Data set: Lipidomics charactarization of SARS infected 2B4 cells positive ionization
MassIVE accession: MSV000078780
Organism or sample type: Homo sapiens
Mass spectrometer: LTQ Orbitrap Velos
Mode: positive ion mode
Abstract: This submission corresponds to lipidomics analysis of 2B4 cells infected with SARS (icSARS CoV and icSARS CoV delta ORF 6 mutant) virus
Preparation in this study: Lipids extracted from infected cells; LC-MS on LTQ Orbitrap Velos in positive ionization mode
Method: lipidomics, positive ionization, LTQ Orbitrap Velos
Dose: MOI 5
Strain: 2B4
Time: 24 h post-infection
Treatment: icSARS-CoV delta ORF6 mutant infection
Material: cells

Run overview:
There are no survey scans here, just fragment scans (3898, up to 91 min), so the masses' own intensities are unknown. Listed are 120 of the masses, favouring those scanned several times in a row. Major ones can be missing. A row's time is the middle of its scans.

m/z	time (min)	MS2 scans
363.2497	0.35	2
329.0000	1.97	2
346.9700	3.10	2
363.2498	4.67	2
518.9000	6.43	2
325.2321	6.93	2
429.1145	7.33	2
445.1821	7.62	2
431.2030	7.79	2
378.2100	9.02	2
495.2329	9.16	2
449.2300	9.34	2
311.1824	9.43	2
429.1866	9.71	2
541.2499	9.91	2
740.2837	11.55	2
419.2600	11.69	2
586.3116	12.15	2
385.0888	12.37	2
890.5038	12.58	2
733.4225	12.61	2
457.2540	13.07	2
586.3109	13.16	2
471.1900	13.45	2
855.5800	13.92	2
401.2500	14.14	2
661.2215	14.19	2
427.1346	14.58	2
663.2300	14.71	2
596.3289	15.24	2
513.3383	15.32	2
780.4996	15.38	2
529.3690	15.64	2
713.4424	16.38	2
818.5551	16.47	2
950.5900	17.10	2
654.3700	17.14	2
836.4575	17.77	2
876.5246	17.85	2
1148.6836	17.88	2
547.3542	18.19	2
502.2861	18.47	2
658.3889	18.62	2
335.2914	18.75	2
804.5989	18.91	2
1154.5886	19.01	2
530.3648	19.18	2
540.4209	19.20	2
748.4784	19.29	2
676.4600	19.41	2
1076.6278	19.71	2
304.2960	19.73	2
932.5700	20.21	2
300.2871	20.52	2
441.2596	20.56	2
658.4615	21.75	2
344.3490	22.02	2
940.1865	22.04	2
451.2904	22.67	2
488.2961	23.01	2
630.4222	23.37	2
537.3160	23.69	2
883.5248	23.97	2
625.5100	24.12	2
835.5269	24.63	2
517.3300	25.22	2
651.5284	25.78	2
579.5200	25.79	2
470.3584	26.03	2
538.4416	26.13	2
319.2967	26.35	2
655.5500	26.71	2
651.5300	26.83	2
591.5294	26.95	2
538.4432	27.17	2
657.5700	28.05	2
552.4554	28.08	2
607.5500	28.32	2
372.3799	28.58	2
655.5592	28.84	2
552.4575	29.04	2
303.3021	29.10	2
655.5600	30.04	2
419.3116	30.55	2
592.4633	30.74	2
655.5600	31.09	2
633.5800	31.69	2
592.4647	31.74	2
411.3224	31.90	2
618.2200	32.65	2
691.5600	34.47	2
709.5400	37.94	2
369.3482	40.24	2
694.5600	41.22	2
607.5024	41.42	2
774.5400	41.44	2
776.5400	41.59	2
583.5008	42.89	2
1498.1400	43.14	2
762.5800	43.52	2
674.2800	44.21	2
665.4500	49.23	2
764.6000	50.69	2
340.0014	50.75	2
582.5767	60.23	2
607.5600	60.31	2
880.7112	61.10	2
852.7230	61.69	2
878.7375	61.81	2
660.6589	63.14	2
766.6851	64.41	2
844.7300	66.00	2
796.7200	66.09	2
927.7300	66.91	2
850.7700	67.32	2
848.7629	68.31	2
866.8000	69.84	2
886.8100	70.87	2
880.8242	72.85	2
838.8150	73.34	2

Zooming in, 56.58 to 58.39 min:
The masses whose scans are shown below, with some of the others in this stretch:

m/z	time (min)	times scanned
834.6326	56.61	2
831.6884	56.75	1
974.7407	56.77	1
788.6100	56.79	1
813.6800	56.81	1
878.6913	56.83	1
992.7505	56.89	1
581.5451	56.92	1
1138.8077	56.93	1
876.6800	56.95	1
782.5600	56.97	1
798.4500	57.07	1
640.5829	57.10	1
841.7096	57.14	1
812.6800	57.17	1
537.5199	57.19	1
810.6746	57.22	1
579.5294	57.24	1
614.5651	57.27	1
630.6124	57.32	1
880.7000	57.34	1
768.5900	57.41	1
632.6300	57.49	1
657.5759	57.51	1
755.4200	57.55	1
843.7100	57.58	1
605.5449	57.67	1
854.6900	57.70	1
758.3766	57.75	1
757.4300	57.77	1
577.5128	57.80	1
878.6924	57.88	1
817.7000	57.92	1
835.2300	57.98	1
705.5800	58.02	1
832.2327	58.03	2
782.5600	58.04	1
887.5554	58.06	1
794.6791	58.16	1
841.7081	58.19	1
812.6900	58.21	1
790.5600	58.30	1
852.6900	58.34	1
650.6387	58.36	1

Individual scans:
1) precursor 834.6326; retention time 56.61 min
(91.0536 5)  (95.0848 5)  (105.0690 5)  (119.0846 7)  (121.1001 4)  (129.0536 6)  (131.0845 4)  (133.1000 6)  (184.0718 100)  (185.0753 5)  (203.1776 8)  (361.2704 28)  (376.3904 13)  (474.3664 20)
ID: Composition C49H89NO7P+; not identified further.
Peak formulas, by exact mass:
91.0536 = C7H7+
95.0848 = C7H11+
105.0690 = C8H9+
119.0846 = C9H11+
121.1001 = C9H13+
129.0536 = C6H9O3+
131.0845 = C10H11+
133.1000 = C10H13+
184.0718 = C5H15NO4P+
203.1776 = C15H23+
361.2704 = C23H37O3+
376.3904 = C26H50N+
474.3664 = C26H53NO4P+

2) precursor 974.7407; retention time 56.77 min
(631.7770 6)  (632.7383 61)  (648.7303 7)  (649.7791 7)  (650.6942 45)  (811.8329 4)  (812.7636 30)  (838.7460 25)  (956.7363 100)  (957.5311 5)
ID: Ion formula probably C54H104NO13+.

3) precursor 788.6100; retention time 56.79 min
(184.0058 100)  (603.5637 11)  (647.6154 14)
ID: Ion formula probably C44H87NO8P+. A better scan would help confirm this.

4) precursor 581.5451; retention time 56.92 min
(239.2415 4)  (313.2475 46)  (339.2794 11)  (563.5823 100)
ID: Ion formula probably C37H73O4+. A better scan would help confirm this. Much of the strong signal is not assigned to this ion.

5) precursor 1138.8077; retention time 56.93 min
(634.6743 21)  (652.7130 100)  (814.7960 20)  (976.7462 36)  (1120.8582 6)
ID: Ion formula probably C60H116NO18+. A better scan would help confirm this.

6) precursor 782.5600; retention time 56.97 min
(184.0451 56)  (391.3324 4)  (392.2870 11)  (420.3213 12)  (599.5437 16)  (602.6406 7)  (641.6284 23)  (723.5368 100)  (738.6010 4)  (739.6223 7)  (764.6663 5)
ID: Ion formula probably C42H82NNaO8P+. A better scan would help confirm this.

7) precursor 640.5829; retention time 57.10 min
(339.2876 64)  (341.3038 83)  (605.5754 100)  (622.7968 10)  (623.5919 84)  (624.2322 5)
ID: Composition C39H78NO5+; not identified further.

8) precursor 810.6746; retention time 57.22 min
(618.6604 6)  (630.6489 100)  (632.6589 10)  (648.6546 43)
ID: Tentatively the lipid HexCer 42:2;O2 (C48H91NO8, [M+H]+). A better scan would help confirm this.
Peak formulas, by exact mass:
630.6489 = C43H84NO+

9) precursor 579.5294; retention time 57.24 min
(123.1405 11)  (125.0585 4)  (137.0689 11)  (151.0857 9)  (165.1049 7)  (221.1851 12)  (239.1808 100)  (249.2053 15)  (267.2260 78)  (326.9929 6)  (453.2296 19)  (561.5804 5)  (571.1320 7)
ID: Composition C37H71O4+; not identified further. A better scan would help confirm this.

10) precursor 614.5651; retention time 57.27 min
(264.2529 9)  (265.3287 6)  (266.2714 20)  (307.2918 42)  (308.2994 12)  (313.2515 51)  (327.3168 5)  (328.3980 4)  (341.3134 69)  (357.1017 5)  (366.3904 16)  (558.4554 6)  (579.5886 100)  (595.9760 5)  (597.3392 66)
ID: Ion formula probably C37H76NO5+. A better scan would help confirm this.

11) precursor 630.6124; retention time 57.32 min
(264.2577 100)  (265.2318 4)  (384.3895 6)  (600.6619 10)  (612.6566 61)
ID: Composition C42H80NO2+; not identified further. A better scan would help confirm this. Much of the strong signal is not assigned to this ion.

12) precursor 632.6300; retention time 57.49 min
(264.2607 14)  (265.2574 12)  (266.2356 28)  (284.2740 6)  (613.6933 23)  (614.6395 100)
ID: Ion formula probably C42H82NO2+. A better scan would help confirm this. Much of the strong signal is not assigned to this ion.

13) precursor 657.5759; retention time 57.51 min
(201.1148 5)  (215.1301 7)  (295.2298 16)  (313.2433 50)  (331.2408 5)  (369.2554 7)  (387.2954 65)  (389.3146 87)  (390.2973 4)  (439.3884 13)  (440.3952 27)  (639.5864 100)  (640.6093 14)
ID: Composition C43H77O4+; not identified further. A better scan would help confirm this. Much of the strong signal is not assigned to this ion.

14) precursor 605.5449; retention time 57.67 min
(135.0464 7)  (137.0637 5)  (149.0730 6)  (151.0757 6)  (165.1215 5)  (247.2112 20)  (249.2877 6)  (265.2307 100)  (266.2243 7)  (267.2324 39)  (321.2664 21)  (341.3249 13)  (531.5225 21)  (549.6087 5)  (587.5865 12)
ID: Ion formula probably C39H73O4+. A better scan would help confirm this.

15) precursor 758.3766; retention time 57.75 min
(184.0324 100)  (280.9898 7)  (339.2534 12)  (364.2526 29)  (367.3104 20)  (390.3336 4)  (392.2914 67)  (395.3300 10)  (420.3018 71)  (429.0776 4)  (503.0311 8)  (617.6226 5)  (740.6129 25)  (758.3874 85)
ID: Formula C41H49F2N7O5 ([M+H]+), rings plus double bonds: 20. No structure assigned.
Peak formulas, by exact mass:
420.3018 = C29H39FN+

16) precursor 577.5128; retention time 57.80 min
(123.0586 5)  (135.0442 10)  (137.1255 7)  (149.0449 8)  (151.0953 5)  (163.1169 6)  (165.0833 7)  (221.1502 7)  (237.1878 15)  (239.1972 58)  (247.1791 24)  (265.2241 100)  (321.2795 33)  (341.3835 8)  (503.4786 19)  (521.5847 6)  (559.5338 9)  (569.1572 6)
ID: Ion formula probably C37H69O4+. A better scan would help confirm this.

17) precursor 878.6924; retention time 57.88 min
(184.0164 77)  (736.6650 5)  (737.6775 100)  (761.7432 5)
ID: Ion formula probably C52H97NO7P+. A better scan would help confirm this.

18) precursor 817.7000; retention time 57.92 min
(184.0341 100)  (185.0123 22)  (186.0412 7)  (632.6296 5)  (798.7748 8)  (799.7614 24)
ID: Ion formula probably C47H96N2O6P+. The selected precursor is its M+2 isotope peak.

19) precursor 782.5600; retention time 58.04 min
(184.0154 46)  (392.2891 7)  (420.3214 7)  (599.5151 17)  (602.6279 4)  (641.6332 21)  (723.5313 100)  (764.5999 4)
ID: Composition C42H82NNaO8P+; not identified further. A better scan would help confirm this.

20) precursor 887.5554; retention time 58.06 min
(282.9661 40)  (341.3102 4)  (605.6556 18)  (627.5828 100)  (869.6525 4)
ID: Likely the lipid PI 38:4 (C47H83O13P, [M+H]+). A better scan would help confirm this.
Peak formulas, by exact mass:
627.5828 = C46H75+

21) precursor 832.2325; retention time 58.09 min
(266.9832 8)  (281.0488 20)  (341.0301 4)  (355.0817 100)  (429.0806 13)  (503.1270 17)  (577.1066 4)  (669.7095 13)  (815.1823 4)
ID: Reads as siloxane background ion. A better scan would help confirm this.

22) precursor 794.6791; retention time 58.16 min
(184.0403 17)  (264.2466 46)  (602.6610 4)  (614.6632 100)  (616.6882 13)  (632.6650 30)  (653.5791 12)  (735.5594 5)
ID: Composition C48H92NO7+; not identified further. A better scan would help confirm this.

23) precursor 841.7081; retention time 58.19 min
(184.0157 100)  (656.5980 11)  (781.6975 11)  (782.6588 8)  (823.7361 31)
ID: Ion formula probably C49H98N2O6P+. A better scan would help confirm this.

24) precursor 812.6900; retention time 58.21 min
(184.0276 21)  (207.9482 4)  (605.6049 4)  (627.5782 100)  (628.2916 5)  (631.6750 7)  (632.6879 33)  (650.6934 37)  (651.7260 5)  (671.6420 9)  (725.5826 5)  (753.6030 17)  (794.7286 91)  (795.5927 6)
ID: Composition C48H94NO8+; not identified further. A better scan would help confirm this.

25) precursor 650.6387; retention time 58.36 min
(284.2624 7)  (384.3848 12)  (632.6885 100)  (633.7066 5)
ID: Ion formula probably C42H84NO3+.

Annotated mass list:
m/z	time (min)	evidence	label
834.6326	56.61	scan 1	C49H89NO7P+
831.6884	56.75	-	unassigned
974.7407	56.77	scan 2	tentatively C54H104NO13+
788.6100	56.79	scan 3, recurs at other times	tentatively C44H87NO8P+ (perhaps background, or a peak's tail)
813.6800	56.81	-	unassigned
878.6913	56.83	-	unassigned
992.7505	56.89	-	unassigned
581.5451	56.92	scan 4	tentatively C37H73O4+ (the spectrum may be mixed)
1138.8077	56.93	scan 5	tentatively C60H116NO18+
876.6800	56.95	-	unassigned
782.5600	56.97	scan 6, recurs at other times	tentatively C42H82NNaO8P+ (perhaps background, or a peak's tail)
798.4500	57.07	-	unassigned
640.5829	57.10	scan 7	probably C39H78NO5+
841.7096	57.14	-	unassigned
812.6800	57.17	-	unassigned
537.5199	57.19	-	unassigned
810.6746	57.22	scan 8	tentatively HexCer 42:2;O2, C48H91NO8 [M+H]+
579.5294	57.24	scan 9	probably C37H71O4+
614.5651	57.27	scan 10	tentatively C37H76NO5+
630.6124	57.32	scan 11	probably C42H80NO2+ (the spectrum may be mixed)
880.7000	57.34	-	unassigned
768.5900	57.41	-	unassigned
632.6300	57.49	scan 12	tentatively C42H82NO2+ (the spectrum may be mixed)
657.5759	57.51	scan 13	probably C43H77O4+ (the spectrum may be mixed)
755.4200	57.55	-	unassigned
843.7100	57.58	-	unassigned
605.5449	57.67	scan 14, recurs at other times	tentatively C39H73O4+ (perhaps background, or a peak's tail)
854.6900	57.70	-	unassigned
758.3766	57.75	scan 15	probably C41H49F2N7O5 [M+H]+
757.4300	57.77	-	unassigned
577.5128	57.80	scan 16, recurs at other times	tentatively C37H69O4+ (perhaps background, or a peak's tail)
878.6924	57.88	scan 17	tentatively C52H97NO7P+
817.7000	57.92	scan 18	perhaps an isotope peak of C47H96N2O6P+
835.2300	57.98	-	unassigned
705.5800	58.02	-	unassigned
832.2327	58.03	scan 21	probably a siloxane background ion
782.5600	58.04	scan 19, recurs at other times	probably C42H82NNaO8P+ (perhaps background, or a peak's tail)
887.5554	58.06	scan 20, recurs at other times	likely PI 38:4, C47H83O13P [M+H]+ (perhaps background, or a peak's tail)
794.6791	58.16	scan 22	probably C48H92NO7+
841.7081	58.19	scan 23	tentatively C49H98N2O6P+
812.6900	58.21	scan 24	probably C48H94NO8+
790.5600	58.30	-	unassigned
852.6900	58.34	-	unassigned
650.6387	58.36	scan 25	tentatively C42H84NO3+